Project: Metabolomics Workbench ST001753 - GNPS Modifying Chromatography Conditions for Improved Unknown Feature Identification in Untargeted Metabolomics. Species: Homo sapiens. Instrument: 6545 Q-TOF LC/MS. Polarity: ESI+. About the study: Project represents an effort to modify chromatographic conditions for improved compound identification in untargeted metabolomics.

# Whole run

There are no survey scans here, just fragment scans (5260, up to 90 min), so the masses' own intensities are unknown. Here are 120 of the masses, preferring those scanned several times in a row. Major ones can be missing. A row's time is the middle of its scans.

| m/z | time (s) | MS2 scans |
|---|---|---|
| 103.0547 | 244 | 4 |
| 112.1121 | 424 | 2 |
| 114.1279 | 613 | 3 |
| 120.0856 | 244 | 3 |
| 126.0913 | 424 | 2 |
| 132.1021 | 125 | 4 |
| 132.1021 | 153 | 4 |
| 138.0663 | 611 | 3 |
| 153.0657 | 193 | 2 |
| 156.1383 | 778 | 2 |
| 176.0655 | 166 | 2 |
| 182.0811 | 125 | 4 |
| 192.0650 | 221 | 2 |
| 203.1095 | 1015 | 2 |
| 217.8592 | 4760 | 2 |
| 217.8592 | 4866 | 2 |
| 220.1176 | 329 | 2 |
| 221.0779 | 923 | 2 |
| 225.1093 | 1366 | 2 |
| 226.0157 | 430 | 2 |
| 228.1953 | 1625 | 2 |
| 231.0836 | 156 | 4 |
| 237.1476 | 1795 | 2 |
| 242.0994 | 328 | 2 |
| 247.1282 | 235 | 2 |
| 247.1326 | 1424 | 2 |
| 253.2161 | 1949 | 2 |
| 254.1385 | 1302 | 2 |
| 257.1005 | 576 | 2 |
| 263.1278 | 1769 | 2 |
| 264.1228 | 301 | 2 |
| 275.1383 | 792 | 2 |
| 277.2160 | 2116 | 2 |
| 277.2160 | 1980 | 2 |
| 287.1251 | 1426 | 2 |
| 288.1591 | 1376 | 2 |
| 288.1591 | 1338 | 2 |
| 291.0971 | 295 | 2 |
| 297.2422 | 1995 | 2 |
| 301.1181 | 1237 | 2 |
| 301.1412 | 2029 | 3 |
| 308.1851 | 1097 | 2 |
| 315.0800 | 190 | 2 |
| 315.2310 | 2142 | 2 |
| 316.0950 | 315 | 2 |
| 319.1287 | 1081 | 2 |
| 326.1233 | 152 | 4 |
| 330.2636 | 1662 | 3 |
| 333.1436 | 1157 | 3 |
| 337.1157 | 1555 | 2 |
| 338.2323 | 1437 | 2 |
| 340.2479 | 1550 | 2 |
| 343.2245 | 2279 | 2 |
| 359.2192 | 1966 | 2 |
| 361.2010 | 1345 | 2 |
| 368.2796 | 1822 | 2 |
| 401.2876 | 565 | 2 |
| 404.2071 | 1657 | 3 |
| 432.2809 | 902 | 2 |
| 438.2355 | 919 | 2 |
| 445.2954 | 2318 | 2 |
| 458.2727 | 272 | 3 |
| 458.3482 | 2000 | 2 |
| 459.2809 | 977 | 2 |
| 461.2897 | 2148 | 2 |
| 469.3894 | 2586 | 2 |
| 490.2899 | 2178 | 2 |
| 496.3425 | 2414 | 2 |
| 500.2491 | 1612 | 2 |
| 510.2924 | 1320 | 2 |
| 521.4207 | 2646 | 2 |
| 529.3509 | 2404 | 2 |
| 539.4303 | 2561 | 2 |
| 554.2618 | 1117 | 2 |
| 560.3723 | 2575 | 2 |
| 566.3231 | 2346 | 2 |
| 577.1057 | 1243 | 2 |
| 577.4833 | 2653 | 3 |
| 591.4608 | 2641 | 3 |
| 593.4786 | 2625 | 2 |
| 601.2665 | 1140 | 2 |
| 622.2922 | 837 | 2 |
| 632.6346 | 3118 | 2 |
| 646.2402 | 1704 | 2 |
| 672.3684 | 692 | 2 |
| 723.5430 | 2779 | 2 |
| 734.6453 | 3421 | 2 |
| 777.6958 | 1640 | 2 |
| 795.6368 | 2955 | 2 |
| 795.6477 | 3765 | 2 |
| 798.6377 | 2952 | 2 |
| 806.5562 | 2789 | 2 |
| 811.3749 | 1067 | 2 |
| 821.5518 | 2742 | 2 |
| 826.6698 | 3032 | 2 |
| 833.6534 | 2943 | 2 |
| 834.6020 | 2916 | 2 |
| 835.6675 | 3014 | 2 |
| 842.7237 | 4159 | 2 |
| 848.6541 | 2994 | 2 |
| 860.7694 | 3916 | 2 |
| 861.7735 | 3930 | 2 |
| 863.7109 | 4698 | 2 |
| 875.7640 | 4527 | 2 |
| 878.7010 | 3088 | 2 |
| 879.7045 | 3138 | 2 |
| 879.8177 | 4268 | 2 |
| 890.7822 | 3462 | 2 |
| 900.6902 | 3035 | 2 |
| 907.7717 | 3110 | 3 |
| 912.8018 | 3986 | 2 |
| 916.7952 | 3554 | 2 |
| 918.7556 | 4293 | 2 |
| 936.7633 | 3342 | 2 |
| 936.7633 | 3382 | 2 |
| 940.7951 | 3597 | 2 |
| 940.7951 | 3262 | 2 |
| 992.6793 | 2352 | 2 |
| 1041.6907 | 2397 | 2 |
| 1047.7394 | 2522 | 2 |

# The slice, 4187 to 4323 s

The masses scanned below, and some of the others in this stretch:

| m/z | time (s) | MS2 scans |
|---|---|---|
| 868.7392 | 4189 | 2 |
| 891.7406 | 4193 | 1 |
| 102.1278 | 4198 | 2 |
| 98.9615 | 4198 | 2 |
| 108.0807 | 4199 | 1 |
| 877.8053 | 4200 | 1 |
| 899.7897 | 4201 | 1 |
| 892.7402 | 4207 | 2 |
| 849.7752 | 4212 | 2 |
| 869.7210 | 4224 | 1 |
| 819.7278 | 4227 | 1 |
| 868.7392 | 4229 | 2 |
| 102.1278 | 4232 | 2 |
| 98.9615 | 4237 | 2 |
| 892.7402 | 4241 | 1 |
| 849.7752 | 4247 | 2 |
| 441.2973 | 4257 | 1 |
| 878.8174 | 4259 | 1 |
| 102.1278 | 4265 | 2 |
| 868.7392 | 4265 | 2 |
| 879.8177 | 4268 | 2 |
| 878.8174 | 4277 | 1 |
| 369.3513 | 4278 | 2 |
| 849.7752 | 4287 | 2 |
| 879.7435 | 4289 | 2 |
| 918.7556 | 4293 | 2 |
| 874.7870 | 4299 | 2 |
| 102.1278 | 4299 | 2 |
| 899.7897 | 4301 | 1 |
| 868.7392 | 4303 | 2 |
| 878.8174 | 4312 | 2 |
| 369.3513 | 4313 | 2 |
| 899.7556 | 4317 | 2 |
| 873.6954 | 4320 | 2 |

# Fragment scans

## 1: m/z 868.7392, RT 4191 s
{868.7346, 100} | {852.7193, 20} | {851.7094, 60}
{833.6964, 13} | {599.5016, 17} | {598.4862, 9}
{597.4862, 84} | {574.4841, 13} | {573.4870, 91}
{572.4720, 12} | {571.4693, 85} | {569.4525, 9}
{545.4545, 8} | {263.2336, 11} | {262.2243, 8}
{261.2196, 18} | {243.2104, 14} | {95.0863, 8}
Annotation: triacylglycerol; TG 52:6; C55H94O6; [M+NH4]+.
Annotated peaks:
868.7346: precursor
852.7193: C55H96O6+•
851.7094: C55H95O6+
833.6964: C55H93O5+
599.5016: C39H67O4+
597.4862: C39H65O4+
574.4841: C36H64NO4+
573.4870: C37H65O4+
571.4693: C37H63O4+
569.4525: C37H61O4+
545.4545: C35H61O4+
261.2196: C18H29O+
243.2104: C18H27+
95.0863: C7H11+

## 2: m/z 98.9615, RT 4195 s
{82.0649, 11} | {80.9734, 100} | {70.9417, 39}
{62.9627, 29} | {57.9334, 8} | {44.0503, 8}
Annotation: Likely inorganic or metal-containing ion. Confidence 0.80.

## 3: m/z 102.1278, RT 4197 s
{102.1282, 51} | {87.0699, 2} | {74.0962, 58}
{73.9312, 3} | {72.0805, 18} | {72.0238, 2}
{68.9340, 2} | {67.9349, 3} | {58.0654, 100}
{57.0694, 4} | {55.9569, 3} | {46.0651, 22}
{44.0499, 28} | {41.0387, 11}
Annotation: Tentatively Triethylamine, CCN(CC)CC or a related isomer (C6H15N, [M+H]+). Confidence 0.50.
Annotated peaks:
102.1282: precursor
74.0962: C4H12N+
72.0805: C4H10N+
58.0654: C3H8N+
46.0651: C2H8N+
44.0499: C2H6N+
41.0387: C3H5+
Possible structures for C6H15N [M+H]+ (probability):
Triethylamine, CCN(CC)CC (47%)
not listed (53%)

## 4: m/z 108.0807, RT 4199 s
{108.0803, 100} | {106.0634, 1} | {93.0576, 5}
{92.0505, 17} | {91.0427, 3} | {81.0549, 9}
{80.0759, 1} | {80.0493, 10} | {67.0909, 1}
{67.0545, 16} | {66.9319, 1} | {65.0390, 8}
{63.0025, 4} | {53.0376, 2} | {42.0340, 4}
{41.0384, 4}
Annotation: Ion formula C7H10N+; adduct and structure open. Confidence 1.00.
Annotated peaks:
108.0803: precursor
93.0576: C6H7N+•
80.0493: C5H6N+
67.0545: C5H7+
65.0390: C5H5+
53.0376: C4H5+
42.0340: C2H4N+
41.0384: C3H5+

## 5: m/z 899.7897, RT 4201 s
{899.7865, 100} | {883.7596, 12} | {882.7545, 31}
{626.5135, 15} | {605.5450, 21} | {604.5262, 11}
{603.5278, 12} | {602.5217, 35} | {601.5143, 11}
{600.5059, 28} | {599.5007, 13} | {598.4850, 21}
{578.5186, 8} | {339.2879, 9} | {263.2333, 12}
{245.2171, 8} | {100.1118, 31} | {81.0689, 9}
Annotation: Fragments with one fitting formula: 100.1118 C6H14N+, 81.0689 C6H9+.

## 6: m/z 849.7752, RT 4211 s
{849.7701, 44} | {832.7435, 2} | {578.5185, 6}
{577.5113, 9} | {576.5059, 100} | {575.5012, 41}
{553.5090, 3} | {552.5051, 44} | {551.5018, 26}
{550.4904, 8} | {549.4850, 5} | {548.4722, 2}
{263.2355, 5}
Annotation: Ion formula C53H102NO6+; adduct and structure open. What was isolated is the M+1 isotope of that ion.

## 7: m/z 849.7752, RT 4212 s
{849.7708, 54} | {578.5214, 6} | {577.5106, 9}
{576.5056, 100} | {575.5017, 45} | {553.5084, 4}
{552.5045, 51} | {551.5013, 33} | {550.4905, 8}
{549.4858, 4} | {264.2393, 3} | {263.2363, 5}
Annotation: Ion formula C53H102NO6+; adduct and structure open. What was isolated is the M+1 isotope of that ion.

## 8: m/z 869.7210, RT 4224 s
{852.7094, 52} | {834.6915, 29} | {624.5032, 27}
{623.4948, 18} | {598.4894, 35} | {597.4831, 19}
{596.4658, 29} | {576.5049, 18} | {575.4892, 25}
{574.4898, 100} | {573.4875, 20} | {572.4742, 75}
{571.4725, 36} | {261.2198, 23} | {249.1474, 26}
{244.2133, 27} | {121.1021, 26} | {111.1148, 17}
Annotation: Tentative composition C55H97O7+.

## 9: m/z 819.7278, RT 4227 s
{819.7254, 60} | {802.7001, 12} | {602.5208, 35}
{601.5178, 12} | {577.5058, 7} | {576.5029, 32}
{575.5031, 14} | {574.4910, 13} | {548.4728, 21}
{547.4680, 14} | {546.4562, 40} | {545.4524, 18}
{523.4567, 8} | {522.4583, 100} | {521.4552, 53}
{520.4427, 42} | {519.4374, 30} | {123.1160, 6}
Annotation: Losses from the precursor: NH3 to 802.7001. Fragments with one fitting formula: 123.1160 C9H15+.

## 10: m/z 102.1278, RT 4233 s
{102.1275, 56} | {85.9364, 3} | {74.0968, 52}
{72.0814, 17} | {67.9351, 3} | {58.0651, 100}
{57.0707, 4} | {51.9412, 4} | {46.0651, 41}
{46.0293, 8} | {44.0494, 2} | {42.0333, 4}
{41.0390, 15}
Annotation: Tentatively Triethylamine, CCN(CC)CC or a related isomer (C6H15N, [M+H]+). Confidence 0.50.
Annotated peaks:
102.1275: precursor
74.0968: C4H12N+
72.0814: C4H10N+
58.0651: C3H8N+
57.0707: C4H9+
46.0651: C2H8N+
41.0390: C3H5+
Possible structures for C6H15N [M+H]+ (probability):
Triethylamine, CCN(CC)CC (47%)
not listed (53%)

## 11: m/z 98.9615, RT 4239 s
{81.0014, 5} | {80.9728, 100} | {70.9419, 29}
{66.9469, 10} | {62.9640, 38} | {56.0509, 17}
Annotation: Likely inorganic or metal-containing ion. Confidence 0.80.

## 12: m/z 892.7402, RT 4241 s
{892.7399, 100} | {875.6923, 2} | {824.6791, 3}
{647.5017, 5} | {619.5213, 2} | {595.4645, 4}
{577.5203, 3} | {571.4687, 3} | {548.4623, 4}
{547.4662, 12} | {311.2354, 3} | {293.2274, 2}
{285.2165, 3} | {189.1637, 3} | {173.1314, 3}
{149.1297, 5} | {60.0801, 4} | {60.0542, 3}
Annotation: Ion formula C57H98NO6+; adduct and structure open.

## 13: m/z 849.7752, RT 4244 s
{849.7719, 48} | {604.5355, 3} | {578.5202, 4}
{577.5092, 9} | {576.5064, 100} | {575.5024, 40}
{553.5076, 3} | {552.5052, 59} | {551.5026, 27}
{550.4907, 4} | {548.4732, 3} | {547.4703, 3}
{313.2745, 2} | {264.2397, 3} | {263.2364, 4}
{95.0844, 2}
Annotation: Ion formula C53H102NO6+; adduct and structure open. What was isolated is the M+1 isotope of that ion.

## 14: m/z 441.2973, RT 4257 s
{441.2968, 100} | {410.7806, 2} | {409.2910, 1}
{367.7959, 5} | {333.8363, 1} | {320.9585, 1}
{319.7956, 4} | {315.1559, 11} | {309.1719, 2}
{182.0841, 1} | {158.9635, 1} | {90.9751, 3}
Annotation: Likely formula C26H42O4 ([M+Na]+, ion C26H42NaO4+).

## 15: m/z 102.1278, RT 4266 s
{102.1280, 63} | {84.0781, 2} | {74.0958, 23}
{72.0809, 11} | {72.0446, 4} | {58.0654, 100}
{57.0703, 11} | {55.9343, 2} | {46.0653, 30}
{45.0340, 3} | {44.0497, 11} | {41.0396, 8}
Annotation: Tentatively Triethylamine, CCN(CC)CC or a related isomer (C6H15N, [M+H]+). Confidence 0.50.
Annotated peaks:
102.1280: precursor
74.0958: C4H12N+
72.0809: C4H10N+
58.0654: C3H8N+
57.0703: C4H9+
46.0653: C2H8N+
44.0497: C2H6N+
Possible structures for C6H15N [M+H]+ (probability):
Triethylamine, CCN(CC)CC (48%)
not listed (52%)

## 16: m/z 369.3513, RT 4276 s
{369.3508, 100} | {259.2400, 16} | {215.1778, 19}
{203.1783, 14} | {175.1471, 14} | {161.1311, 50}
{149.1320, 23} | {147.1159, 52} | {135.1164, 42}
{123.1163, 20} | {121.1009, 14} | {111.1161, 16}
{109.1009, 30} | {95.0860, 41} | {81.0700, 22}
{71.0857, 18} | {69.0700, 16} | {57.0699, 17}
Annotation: Tentatively 5-beta-cholestan-3-beta,6-beta-diol, CC(C)CCCC(C)C1CCC2C3CC(O)C4CC(O)CCC4(C)C3CCC12C or a related isomer (C27H48O2, [M+H-2H2O]+). Confidence 0.67.
Annotated peaks:
369.3508: precursor
203.1783: C15H23+
175.1471: C13H19+
149.1320: C11H17+
147.1159: C11H15+
135.1164: C10H15+
123.1163: C9H15+
121.1009: C9H13+
111.1161: C8H15+
109.1009: C8H13+
95.0860: C7H11+
81.0700: C6H9+
71.0857: C5H11+
69.0700: C5H9+
57.0699: C4H9+

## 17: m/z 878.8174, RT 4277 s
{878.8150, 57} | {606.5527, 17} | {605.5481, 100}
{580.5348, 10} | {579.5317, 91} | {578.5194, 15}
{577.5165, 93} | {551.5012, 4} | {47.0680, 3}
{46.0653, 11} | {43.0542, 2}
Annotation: Ion formula C55H108NO6+; adduct and structure open. Confidence 1.00.
Annotated peaks:
878.8150: precursor
605.5481: C39H73O4+
579.5317: C37H71O4+
577.5165: C37H69O4+
551.5012: C35H67O4+

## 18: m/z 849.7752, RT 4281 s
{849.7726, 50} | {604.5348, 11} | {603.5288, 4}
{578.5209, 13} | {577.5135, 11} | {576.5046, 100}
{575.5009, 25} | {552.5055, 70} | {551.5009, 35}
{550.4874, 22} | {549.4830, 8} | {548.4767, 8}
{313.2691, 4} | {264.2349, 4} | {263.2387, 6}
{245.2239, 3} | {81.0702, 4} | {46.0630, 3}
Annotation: Ion formula C53H102NO6+; adduct and structure open. What was isolated is the M+1 isotope of that ion.

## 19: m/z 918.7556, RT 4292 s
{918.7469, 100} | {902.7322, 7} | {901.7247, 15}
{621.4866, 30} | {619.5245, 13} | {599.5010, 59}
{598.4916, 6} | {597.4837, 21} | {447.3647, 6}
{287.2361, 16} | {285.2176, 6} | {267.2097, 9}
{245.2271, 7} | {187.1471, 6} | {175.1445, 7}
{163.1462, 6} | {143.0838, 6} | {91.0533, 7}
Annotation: Lipid: TG 56:9 (C59H96O6, [M+NH4]+).
Annotated peaks:
918.7469: precursor
902.7322: C59H98O6+•
901.7247: C59H97O6+
621.4866: C41H65O4+
599.5010: C39H67O4+
597.4837: C39H65O4+
447.3647: C25H51O6+
287.2361: C20H31O+
267.2097: C20H27+
187.1471: C14H19+
91.0533: C7H7+

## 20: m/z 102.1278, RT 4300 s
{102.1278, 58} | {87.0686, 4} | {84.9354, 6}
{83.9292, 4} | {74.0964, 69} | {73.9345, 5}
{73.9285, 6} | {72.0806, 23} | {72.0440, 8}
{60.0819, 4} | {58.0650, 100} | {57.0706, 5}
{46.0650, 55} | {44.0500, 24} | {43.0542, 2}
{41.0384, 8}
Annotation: Tentatively Triethylamine, CCN(CC)CC or a related isomer (C6H15N, [M+H]+). Confidence 0.50.
Annotated peaks:
102.1278: precursor
74.0964: C4H12N+
72.0806: C4H10N+
58.0650: C3H8N+
57.0706: C4H9+
46.0650: C2H8N+
44.0500: C2H6N+
41.0384: C3H5+
Possible structures for C6H15N [M+H]+ (probability):
Triethylamine, CCN(CC)CC (47%)
not listed (53%)

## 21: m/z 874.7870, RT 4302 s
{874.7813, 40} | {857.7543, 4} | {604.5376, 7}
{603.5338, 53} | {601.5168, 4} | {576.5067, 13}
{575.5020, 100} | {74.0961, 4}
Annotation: [M+NH4]+ of TG 52:3, C55H100O6 (rule-based lipid annotation). Sum composition; the individual chains are not resolved.
Annotated peaks:
874.7813: precursor
857.7543: C55H101O6+
603.5338: C39H71O4+
575.5020: C37H67O4+

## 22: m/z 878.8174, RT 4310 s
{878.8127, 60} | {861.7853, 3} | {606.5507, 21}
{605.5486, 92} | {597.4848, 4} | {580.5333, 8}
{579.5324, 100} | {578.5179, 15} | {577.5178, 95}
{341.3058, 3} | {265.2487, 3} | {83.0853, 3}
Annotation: triacylglycerol; TG 52:1; C55H104O6; [M+NH4]+. Only the total of carbons and double bonds is known.
Annotated peaks:
878.8127: precursor
605.5486: C39H73O4+
579.5324: C37H71O4+
577.5178: C37H69O4+

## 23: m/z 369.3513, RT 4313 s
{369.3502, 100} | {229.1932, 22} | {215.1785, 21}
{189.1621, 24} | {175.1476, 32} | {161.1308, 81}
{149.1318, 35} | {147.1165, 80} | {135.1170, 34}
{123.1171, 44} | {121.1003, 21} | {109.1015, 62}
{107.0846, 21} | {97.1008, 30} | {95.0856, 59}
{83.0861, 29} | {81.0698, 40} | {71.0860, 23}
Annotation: Ion formula C27H45+; adduct and structure open. Confidence 1.00.
Annotated peaks:
369.3502: precursor
215.1785: C16H23+
175.1476: C13H19+
149.1318: C11H17+
147.1165: C11H15+
135.1170: C10H15+
123.1171: C9H15+
121.1003: C9H13+
109.1015: C8H13+
107.0846: C8H11+
97.1008: C7H13+
95.0856: C7H11+
83.0861: C6H11+
81.0698: C6H9+
71.0860: C5H11+

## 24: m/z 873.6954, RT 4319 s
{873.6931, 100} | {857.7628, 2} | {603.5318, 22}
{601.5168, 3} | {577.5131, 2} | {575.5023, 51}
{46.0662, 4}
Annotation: Likely formula C55H94O6 ([M+Na]+, ion C55H94NaO6+). Confidence 0.73.

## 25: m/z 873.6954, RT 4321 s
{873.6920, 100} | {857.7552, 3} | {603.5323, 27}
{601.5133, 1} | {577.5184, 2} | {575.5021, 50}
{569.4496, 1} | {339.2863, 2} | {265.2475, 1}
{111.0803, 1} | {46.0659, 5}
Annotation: Likely formula C55H94O6 ([M+Na]+, ion C55H94NaO6+). Confidence 0.73.
Annotated peaks:
873.6920: precursor
577.5184: C37H69O4+

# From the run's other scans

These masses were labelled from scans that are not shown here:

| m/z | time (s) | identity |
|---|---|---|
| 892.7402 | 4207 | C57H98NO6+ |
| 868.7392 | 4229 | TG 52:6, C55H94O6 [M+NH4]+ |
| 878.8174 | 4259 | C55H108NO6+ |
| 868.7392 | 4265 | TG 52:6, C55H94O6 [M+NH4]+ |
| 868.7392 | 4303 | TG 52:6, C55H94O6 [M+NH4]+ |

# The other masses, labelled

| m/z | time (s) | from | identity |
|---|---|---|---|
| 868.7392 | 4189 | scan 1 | TG 52:6, C55H94O6 [M+NH4]+ |
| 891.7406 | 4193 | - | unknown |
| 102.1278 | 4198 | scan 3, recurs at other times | tentatively Triethylamine or an isomer, C6H15N [M+H]+, usually a lab contaminant (perhaps background, or a peak's tail) |
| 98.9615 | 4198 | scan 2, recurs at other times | probably an inorganic or metal-containing ion (perhaps background, or a peak's tail) |
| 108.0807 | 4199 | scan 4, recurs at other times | C7H10N+ (perhaps background, or a peak's tail) |
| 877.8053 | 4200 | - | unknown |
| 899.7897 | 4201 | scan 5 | unknown |
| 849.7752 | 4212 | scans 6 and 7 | perhaps an isotope peak of C53H102NO6+ |
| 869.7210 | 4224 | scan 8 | tentatively C55H97O7+ |
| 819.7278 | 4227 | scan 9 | unknown |
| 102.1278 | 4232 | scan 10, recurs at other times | tentatively Triethylamine or an isomer, C6H15N [M+H]+, usually a lab contaminant (perhaps background, or a peak's tail) |
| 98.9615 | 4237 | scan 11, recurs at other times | probably an inorganic or metal-containing ion (perhaps background, or a peak's tail) |
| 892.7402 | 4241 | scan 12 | probably C57H98NO6+ |
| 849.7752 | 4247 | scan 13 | perhaps an isotope peak of C53H102NO6+ |
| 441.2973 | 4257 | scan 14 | probably C26H42O4 [M+Na]+ |
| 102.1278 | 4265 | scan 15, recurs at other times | tentatively Triethylamine or an isomer, C6H15N [M+H]+, usually a lab contaminant (perhaps background, or a peak's tail) |
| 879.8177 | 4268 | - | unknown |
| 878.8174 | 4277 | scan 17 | C55H108NO6+ |
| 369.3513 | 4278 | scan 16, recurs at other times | tentatively 5-beta-cholestan-3-beta,6-beta-diol or an isomer, C27H48O2 [M+H-2H2O]+ (perhaps background, or a peak's tail) |
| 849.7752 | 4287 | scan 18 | perhaps an isotope peak of C53H102NO6+ |
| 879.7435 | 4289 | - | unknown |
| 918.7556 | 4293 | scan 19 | TG 56:9, C59H96O6 [M+NH4]+ |
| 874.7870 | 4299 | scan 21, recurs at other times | TG 52:3, C55H100O6 [M+NH4]+ (perhaps background, or a peak's tail) |
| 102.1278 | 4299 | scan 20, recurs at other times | tentatively Triethylamine or an isomer, C6H15N [M+H]+, usually a lab contaminant (perhaps background, or a peak's tail) |
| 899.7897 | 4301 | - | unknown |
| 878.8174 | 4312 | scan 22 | TG 52:1, C55H104O6 [M+NH4]+ |
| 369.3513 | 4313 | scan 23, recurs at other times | C27H45+ (perhaps background, or a peak's tail) |
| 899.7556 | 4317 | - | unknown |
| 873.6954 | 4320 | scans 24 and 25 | probably C55H94O6 [M+Na]+ |